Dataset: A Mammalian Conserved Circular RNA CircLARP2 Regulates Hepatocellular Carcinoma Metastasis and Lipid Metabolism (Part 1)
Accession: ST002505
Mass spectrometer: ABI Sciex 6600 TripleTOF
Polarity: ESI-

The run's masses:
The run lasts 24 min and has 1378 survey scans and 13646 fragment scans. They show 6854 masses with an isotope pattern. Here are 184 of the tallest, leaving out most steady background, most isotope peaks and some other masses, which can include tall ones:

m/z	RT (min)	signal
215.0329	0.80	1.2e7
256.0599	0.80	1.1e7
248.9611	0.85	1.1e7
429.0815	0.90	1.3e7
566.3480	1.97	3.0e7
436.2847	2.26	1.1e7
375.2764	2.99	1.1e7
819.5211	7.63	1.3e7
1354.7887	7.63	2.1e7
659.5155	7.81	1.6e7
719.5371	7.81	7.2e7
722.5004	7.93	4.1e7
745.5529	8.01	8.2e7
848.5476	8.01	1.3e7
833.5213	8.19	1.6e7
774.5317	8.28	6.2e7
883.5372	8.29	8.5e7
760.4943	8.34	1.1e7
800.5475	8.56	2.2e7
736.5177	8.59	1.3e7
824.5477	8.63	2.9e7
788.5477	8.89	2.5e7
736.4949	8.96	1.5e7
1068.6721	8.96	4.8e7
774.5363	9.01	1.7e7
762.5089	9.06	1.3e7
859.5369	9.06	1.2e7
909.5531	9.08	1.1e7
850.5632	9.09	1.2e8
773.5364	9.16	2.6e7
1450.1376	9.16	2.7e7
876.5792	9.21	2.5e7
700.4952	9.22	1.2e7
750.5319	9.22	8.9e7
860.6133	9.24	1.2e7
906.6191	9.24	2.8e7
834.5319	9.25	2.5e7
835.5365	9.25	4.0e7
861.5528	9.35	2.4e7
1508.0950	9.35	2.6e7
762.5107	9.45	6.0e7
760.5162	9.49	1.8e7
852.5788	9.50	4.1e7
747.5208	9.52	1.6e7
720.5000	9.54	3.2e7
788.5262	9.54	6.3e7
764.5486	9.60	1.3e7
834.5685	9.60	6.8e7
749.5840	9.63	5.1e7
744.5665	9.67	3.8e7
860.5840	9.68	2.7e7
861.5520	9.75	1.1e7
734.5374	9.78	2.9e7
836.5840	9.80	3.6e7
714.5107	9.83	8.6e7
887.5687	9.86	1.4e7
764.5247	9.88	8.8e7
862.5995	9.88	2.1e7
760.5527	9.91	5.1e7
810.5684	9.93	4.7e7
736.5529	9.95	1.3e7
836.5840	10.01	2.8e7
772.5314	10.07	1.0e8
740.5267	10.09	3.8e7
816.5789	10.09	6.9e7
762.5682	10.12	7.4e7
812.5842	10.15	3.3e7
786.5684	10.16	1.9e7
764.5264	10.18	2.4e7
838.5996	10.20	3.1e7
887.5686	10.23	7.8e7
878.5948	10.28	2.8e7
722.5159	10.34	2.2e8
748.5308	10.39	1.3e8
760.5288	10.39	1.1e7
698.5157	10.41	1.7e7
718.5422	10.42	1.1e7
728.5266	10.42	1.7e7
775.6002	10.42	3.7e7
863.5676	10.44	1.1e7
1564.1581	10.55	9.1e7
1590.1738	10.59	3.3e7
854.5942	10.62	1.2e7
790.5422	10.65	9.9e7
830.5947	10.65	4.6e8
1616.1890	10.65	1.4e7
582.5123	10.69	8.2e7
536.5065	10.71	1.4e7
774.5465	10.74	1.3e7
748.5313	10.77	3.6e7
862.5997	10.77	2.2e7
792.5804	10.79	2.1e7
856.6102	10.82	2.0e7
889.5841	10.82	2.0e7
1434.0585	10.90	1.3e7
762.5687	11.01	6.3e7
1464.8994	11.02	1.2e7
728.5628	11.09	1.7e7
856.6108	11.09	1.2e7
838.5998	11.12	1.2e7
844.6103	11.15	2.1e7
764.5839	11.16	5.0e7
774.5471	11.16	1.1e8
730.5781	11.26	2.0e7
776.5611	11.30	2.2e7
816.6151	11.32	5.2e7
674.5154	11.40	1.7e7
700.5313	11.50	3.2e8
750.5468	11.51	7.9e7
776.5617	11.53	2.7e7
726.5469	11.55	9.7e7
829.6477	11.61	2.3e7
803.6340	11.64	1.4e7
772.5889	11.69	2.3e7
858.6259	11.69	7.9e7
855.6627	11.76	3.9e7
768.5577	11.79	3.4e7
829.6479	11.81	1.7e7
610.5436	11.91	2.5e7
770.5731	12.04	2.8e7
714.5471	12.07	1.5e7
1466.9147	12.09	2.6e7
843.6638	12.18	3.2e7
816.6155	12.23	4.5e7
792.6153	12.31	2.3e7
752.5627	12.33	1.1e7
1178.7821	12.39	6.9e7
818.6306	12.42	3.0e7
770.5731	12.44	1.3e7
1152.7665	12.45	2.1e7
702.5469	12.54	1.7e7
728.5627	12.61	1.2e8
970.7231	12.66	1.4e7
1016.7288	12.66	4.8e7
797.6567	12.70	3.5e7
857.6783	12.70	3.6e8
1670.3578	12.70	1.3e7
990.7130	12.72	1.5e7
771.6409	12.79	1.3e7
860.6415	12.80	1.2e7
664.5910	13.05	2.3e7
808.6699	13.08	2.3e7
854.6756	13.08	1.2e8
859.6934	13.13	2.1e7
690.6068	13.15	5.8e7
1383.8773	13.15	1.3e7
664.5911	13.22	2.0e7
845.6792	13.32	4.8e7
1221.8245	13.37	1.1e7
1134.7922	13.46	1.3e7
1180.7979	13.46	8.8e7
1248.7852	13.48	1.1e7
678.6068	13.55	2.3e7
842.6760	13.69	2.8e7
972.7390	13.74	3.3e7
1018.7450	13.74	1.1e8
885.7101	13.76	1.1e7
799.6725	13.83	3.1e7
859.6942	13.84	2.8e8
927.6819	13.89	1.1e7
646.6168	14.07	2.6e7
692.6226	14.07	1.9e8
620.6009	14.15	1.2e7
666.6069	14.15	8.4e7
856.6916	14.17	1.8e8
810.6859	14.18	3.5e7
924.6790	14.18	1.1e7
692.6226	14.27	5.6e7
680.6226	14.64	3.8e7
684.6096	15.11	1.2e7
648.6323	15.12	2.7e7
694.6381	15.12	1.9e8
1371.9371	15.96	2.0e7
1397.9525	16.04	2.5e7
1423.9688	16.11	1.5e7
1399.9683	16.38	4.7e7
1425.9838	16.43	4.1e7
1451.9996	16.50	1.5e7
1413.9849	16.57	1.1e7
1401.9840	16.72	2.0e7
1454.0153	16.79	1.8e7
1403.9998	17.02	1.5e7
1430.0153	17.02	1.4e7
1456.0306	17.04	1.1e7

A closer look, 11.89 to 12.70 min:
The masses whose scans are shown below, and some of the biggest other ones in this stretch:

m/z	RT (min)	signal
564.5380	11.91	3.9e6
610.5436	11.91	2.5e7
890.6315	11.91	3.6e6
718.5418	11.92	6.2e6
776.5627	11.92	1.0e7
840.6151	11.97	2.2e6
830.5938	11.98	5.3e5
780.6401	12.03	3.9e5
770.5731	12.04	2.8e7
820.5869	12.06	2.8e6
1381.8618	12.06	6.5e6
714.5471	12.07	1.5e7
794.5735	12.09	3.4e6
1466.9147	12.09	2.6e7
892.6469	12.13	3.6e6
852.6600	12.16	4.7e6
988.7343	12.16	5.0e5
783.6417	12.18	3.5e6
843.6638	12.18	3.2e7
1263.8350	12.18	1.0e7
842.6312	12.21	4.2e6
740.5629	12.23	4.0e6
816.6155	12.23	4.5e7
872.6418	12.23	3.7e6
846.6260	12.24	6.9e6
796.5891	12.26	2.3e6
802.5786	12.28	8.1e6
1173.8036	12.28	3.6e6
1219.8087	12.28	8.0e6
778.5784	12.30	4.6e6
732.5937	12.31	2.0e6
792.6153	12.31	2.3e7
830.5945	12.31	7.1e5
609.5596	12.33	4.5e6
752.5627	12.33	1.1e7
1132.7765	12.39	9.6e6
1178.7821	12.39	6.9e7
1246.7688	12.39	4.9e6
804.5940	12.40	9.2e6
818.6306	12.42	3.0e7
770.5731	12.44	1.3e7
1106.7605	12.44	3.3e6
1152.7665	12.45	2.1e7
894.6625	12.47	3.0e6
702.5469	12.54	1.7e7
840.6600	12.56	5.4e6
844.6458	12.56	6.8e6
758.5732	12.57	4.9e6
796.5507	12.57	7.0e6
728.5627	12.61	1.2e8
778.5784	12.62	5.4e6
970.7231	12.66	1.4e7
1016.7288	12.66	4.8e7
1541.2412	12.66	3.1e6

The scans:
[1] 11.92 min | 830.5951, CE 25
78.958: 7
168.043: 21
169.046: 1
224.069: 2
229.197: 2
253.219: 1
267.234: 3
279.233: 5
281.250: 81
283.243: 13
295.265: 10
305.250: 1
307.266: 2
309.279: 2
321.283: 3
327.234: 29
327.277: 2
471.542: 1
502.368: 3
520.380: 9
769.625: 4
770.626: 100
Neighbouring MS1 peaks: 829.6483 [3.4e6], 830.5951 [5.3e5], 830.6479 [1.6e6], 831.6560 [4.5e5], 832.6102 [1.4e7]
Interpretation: Tentative composition C45H85NO10P-. This scan alone may not settle the call. The spectrum may be mixed.
Assigned peaks: 520.380 C27H55NO6P-; 327.234 C22H31O2-; 295.265 C19H35O2-; 281.250 C18H33O2-; 168.043 C4H11NO4P-

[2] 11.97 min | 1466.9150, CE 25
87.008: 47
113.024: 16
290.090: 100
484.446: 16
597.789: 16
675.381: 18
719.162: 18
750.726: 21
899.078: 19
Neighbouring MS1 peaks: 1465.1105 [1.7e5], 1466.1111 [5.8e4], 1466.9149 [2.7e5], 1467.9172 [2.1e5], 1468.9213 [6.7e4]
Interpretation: Tentatively GM2 d20:1/22:0, CCCCCCCCCCCCCCCC=CC(O)C(COC1OC(CO)C(OC2OC(CO)C(OC3OC(CO)C(O)C(O)C3NC(C)=O)C(OC3(C(=O)O)CC(O)C(NC(C)=O)C(C(O)C(O)CO)O3)C2O)C(O)C1O)NC(=O)CCCCCCCCCCCCCCCCCCCCC or a related isomer (C73H133N3O26, [M-H]-). Likely class: Sphingolipids. This scan alone may not settle the call.
Assigned peaks: 290.090 C11H16NO8-; 87.008 C3H3O3-

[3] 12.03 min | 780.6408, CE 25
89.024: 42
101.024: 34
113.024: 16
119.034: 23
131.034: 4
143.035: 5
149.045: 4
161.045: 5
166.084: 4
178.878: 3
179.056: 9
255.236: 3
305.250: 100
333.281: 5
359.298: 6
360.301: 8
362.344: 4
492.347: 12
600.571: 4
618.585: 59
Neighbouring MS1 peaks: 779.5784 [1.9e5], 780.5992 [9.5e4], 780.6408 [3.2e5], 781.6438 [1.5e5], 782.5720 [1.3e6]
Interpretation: C46H86NO8-; most likely C46H87NO8 as [M-H]-. No structure assigned. This scan alone may not settle the call.
Assigned peaks: 618.585 C40H76NO3-; 492.347 C29H48O6-•; 362.344 C24H44NO-; 359.298 C24H39O2-; 333.281 C22H37O2-; 305.250 C20H33O2-; 179.056 C6H11O6-; 161.045 C6H9O5-; 143.035 C6H7O4-; 119.034 C4H7O4-; 113.024 C5H5O3-

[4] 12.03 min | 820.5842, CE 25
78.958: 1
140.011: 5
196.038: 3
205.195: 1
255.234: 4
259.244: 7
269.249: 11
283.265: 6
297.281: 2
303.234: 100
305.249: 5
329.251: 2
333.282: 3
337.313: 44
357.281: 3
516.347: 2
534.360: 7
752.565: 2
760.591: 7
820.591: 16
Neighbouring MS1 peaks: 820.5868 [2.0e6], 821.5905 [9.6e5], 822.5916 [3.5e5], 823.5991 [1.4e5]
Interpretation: Tentative composition C45H84NNaO8P-. This ion alone may not settle the call.
Assigned peaks: 820.591 C45H84NNaO8P- precursor; 760.591 C42H83NO8P- (C3HNa lost); 534.360 C27H53NO7P-; 337.313 C22H41O2-; 305.249 C20H33O2-; 303.234 C20H31O2-; 283.265 C18H35O2-; 269.249 C17H33O2-; 259.244 C19H31-; 255.234 C16H31O2-

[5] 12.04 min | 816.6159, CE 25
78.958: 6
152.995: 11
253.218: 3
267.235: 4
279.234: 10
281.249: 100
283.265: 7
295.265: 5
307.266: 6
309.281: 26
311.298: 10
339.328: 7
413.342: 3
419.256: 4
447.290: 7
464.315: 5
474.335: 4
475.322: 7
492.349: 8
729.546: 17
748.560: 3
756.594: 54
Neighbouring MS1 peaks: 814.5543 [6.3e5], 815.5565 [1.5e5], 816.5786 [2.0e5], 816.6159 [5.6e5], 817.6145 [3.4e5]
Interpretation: Tentatively the lipid PC O-36:2 (C44H86NO7P, [M+HCOO]-).
Assigned peaks: 756.594 C43H83NO7P- (C2H4O2 lost); 729.546 C41H78O8P- (C4H9NO lost); 492.349 C25H51NO6P-; 464.315 C23H47NO6P-; 447.290 C23H44O6P-; 339.328 C22H43O2-; 309.281 C20H37O2-; 307.266 C20H35O2-; 295.265 C19H35O2-; 283.265 C18H35O2-; 281.249 C18H33O2-; 279.234 C18H31O2-; 152.995 C3H6O5P-; 78.958 O3P-

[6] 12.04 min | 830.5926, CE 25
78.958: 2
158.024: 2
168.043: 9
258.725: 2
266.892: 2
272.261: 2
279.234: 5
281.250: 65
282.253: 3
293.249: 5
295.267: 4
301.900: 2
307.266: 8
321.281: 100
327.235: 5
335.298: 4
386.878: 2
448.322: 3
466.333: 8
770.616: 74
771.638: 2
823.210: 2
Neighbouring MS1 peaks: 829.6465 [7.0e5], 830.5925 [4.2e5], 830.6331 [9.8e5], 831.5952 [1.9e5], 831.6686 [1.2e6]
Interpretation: C45H85NO10P-; most likely C44H84NO8P as [M+HCOO]-. No structure assigned. The spectrum may be mixed.
Assigned peaks: 321.281 C21H37O2-; 307.266 C20H35O2-; 293.249 C19H33O2-; 281.250 C18H33O2-; 279.234 C18H31O2-

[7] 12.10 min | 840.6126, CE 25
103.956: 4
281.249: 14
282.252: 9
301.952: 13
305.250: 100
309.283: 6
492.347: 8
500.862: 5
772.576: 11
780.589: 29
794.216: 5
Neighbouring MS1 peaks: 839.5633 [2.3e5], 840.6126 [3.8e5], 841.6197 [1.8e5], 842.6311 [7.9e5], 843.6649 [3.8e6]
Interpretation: C47H87NO9P-; most likely C46H86NO7P as [M+HCOO]-. No structure assigned. Likely class: Glycerophospholipids. This scan alone may not settle the call.
Assigned peaks: 492.347 C25H51NO6P-; 305.250 C20H33O2-; 281.249 C18H33O2-

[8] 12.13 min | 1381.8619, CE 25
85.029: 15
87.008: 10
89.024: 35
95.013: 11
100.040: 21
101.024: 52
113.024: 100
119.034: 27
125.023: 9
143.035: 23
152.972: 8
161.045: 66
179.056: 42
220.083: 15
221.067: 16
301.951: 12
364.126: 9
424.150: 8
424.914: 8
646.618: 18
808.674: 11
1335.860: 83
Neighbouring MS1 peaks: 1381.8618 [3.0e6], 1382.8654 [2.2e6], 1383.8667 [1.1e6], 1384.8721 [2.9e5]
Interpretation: Ion formula C69H125N2O25-; adduct and structure open. Likely class: Sphingolipids.
Assigned peaks: 1335.860 C68H123N2O23- (CH2O2 lost); 364.126 C14H22NO10-; 221.067 C8H13O7-; 220.083 C8H14NO6-; 179.056 C6H11O6-; 161.045 C6H9O5-; 143.035 C6H7O4-; 119.034 C4H7O4-; 101.024 C4H5O3-; 95.013 C5H3O2-

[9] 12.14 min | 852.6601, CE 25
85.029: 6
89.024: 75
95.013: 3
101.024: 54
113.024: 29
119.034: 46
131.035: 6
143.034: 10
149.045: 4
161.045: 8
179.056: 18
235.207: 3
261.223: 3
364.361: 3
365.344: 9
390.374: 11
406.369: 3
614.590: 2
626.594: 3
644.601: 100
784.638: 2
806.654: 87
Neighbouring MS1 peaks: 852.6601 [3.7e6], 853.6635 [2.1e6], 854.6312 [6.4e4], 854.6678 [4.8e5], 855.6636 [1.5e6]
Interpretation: Ion formula C49H90NO10-; adduct and structure open.

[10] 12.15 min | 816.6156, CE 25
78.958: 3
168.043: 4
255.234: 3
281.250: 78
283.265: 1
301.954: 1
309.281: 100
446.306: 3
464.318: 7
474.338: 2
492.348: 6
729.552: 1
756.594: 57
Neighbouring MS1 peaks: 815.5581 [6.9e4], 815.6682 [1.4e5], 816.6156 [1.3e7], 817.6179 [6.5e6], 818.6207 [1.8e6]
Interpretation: Tentative composition C45H87NO9P-.
Assigned peaks: 756.594 C43H83NO7P- (C2H4O2 lost); 492.348 C25H51NO6P-; 309.281 C20H37O2-; 281.250 C18H33O2-

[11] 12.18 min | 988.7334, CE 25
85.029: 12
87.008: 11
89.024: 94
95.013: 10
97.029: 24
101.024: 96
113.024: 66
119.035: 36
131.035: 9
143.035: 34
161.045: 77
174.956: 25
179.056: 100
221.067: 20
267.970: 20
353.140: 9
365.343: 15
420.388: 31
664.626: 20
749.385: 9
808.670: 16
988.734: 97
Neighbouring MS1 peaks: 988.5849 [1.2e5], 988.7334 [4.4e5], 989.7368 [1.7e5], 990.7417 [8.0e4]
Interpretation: Losses from the precursor: C6H12O6 to 808.670, C12H20O10 to 664.626.

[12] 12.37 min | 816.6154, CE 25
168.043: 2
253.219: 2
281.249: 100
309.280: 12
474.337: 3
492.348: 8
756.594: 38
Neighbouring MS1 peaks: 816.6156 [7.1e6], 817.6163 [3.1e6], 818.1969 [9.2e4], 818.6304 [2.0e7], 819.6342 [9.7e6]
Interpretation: C45H87NO9P-; most likely C44H86NO7P as [M+HCOO]-. No structure assigned. Likely class: Glycerophospholipids.
Assigned peaks: 756.594 C43H83NO7P- (C2H4O2 lost); 492.348 C25H51NO6P-; 309.280 C20H37O2-; 281.249 C18H33O2-

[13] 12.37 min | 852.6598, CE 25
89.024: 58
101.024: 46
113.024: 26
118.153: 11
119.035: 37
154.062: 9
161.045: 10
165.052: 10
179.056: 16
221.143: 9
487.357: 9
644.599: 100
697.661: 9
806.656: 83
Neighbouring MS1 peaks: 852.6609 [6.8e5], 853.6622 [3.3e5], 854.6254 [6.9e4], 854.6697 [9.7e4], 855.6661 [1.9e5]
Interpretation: Ion formula C49H90NO10-; adduct and structure open. Likely class: Sphingolipids.
Assigned peaks: 806.656 C48H88NO8- (CH2O2 lost); 644.599 C42H78NO3-; 179.056 C6H11O6-; 119.035 C4H7O4-; 113.024 C5H5O3-; 101.024 C4H5O3-

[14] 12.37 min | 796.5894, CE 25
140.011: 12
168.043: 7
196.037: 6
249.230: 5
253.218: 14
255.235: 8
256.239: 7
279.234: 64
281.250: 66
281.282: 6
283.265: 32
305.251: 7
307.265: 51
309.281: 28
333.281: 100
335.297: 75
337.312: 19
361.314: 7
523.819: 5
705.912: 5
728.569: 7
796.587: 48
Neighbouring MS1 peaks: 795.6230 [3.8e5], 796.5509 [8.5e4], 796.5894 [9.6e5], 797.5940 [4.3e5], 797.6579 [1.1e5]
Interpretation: Level 3: PE 40:3 | C45H84NO8P | [M-H]-.
Assigned peaks: 796.587 C45H83NO8P- precursor; 337.312 C22H41O2-; 335.297 C22H39O2-; 333.281 C22H37O2-; 309.281 C20H37O2-; 307.265 C20H35O2-; 283.265 C18H35O2-; 281.250 C18H33O2-; 279.234 C18H31O2-; 253.218 C16H29O2-; 168.043 C4H11NO4P-; 140.011 C6H4O4-•

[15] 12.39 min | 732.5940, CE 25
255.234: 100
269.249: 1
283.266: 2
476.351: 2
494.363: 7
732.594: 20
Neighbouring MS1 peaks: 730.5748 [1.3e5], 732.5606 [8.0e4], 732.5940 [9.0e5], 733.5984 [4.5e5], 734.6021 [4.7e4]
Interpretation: Ion formula C41H83NO7P-; adduct and structure open.
Assigned peaks: 732.594 C41H83NO7P- precursor; 494.363 C25H53NO6P-; 255.234 C16H31O2-

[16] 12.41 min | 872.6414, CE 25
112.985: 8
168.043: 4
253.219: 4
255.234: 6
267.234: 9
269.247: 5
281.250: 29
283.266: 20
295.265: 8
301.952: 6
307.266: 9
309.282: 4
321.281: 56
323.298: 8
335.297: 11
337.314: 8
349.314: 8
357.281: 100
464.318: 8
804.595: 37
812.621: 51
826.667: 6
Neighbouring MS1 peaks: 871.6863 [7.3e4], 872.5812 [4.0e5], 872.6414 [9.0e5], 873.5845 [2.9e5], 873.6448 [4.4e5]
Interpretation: Lipid: PC 39:2 (C47H90NO8P, [M+HCOO]-). Only the total of carbons and double bonds is known.
Assigned peaks: 812.621 C46H87NO8P- (C2H4O2 lost); 804.595 C47H83NO7P-; 464.318 C30H42NO3-; 357.281 C24H37O2-; 335.297 C22H39O2-; 323.298 C21H39O2-; 321.281 C21H37O2-; 309.282 C20H37O2-; 307.266 C20H35O2-; 295.265 C19H35O2-; 281.250 C18H33O2-; 267.234 C17H31O2-; 255.234 C16H31O2-; 253.219 C16H29O2-

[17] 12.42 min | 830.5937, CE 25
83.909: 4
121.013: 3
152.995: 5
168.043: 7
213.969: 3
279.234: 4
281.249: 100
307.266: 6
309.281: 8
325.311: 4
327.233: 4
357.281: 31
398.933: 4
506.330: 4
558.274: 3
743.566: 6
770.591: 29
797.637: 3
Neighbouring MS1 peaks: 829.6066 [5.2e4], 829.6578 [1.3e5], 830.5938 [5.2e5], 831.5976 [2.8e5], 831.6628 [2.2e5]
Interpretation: Level 3: PS 18:1_21:0 | C45H86NO10P | [M-H]-.
Assigned peaks: 357.281 C24H37O2-; 309.281 C20H37O2-; 307.266 C20H35O2-; 281.249 C18H33O2-; 168.043 C4H11NO4P-

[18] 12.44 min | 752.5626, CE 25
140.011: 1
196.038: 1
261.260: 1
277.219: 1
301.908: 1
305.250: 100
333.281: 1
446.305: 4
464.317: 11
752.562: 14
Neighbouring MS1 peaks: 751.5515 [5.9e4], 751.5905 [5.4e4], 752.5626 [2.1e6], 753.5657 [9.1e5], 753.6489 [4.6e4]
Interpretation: C43H79NO7P-; most likely C43H80NO7P as [M-H]-. No structure assigned. Likely class: Glycerophospholipids.
Assigned peaks: 752.562 C43H79NO7P- precursor; 464.317 C23H47NO6P-; 305.250 C20H33O2-

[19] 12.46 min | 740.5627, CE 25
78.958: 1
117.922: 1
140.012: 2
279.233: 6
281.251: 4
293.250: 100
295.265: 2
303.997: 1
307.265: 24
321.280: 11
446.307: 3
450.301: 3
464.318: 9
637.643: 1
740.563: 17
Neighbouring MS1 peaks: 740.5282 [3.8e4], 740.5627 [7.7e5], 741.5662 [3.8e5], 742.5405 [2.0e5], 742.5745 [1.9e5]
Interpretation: C42H79NO7P-; most likely C42H80NO7P as [M-H]-. No structure assigned. Likely class: Glycerophospholipids.
Assigned peaks: 740.563 C42H79NO7P- precursor; 321.280 C21H37O2-; 307.265 C20H35O2-; 293.250 C19H33O2-; 279.233 C18H31O2-

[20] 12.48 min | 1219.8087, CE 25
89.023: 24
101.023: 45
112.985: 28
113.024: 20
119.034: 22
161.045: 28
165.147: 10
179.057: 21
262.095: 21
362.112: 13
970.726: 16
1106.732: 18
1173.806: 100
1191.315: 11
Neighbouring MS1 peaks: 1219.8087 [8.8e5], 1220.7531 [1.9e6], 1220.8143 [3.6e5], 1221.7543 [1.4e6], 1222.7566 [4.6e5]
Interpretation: Ion formula C63H115N2O20-; adduct and structure open. Likely class: Sphingolipids.
Assigned peaks: 1173.806 C62H113N2O18- (CH2O2 lost); 970.726 C54H100NO13-; 262.095 C10H16NO7-; 179.057 C6H11O6-; 161.045 C6H9O5-; 119.034 C4H7O4-; 113.024 C5H5O3-

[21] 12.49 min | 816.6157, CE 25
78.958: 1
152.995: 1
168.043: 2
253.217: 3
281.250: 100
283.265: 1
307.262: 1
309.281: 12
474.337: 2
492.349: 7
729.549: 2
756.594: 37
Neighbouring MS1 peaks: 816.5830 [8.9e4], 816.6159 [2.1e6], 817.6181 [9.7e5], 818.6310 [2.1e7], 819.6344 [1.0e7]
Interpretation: C45H87NO9P-; most likely C44H86NO7P as [M+HCOO]-. No structure assigned. Likely class: Glycerophospholipids.
Assigned peaks: 756.594 C43H83NO7P- (C2H4O2 lost); 309.281 C20H37O2-; 281.250 C18H33O2-

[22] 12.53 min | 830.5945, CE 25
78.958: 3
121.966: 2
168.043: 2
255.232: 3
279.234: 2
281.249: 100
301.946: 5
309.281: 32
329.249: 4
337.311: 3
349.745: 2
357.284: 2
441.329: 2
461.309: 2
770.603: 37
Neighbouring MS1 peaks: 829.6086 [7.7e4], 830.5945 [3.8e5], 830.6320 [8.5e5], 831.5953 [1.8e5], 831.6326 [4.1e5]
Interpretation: Ion formula C45H85NO10P-; adduct and structure open. Likely class: Glycerophospholipids.
Assigned peaks: 329.249 C22H33O2-; 309.281 C20H37O2-; 281.249 C18H33O2-

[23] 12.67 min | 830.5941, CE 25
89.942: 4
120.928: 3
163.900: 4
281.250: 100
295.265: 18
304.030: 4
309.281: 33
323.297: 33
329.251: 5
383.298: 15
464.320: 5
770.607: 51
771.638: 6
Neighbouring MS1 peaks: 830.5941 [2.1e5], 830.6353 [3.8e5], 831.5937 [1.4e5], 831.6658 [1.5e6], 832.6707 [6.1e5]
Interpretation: Tentative composition C45H85NO10P-. Likely class: Glycerophospholipids. The spectrum may be mixed.
Assigned peaks: 323.297 C21H39O2-; 309.281 C20H37O2-; 295.265 C19H35O2-; 281.250 C18H33O2-

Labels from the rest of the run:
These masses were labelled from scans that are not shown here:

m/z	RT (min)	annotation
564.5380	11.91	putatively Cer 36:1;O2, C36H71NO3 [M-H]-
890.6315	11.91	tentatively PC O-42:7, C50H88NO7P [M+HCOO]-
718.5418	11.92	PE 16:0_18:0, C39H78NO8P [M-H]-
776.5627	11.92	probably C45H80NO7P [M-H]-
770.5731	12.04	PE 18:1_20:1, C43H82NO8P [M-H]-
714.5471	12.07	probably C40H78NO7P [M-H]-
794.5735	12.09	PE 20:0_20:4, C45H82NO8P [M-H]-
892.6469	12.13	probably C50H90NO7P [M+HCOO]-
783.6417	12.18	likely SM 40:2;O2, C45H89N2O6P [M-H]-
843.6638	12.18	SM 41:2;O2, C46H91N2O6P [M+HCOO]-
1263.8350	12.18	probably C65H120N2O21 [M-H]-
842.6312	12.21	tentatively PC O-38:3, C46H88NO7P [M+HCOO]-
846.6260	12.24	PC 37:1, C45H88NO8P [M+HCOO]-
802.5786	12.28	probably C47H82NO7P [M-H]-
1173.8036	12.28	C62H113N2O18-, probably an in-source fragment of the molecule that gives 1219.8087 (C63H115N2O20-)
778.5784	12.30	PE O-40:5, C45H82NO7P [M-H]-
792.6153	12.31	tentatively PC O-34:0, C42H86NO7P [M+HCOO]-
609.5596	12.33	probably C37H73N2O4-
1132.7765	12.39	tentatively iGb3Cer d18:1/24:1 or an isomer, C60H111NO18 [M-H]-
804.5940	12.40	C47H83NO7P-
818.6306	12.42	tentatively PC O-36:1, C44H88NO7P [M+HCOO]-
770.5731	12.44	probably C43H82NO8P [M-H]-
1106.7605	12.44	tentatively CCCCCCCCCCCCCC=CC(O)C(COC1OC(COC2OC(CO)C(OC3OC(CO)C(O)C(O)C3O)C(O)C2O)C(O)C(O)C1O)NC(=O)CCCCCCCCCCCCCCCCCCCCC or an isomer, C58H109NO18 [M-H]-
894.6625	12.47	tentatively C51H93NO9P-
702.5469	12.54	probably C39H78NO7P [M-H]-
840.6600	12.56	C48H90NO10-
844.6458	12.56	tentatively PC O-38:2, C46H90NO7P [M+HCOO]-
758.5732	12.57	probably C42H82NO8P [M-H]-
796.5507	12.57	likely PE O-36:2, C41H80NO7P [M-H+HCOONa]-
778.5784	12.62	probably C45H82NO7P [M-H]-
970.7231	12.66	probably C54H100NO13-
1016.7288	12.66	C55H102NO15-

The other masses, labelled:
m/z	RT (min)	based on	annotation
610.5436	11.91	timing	probably [M+HCOO]- of the molecule that gives 564.5380 (putatively Cer 36:1;O2)
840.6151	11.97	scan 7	probably C46H86NO7P [M+HCOO]-
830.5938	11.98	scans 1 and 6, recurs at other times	probably C44H84NO8P [M+HCOO]- (the spectrum may be mixed) (perhaps background, or a peak's tail)
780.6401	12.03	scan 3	probably C46H87NO8 [M-H]-
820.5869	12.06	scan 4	tentatively C45H84NNaO8P-
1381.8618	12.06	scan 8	C69H125N2O25-
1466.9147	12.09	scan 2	tentatively GM2 d20:1/22:0 or an isomer, C73H133N3O26 [M-H]-
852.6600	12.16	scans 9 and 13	probably C49H90NO10-
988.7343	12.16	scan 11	unassigned
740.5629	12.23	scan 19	probably C42H80NO7P [M-H]-
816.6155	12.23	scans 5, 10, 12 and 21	tentatively PC O-36:2, C44H86NO7P [M+HCOO]-
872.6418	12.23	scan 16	PC 39:2, C47H90NO8P [M+HCOO]-
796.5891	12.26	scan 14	PE 40:3, C45H84NO8P [M-H]-
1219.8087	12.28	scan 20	C63H115N2O20-
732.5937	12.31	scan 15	C41H83NO7P-
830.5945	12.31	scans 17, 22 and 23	PS 18:1_21:0, C45H86NO10P [M-H]-
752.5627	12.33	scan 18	probably C43H80NO7P [M-H]-
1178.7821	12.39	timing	probably [M+HCOO]- of the molecule that gives 1132.7765 (tentatively iGb3Cer d18:1/24:1 or an isomer)
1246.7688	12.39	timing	probably [M+CF3COO]- of the molecule that gives 1132.7765 (tentatively iGb3Cer d18:1/24:1 or an isomer)
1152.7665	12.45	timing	probably [M+HCOO]- of the molecule that gives 1106.7605 (C58H109NO18)
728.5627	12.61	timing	probably [M-H]- of the molecule that gives 796.5507 (likely PE O-36:2)
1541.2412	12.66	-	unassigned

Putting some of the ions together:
- At 11.91 min, 2 masses probably come from one molecule, putatively Cer 36:1;O2 (C36H71NO3): 564.5380 [M-H]- and 610.5436 [M+HCOO]-.
- At 12.39 min, 3 masses probably come from one molecule, tentatively iGb3Cer d18:1/24:1 or an isomer (C60H111NO18): 1132.7765 [M-H]-, 1178.7821 [M+HCOO]- and 1246.7688 [M+CF3COO]-.
- At 12.44 min, 2 masses probably come from one molecule, tentatively CCCCCCCCCCCCCC=CC(O)C(COC1OC(COC2OC(CO)C(OC3OC(CO)C(O)C(O)C3O)C(O)C2O)C(O)C(O)C1O)NC(=O)CCCCCCCCCCCCCCCCCCCCC or an isomer (C58H109NO18): 1106.7605 [M-H]- and 1152.7665 [M+HCOO]-.
- At 12.57 min, 2 masses probably come from one molecule, likely PE O-36:2 (C41H80NO7P): 796.5507 [M-H+HCOONa]- and 728.5627 [M-H]-.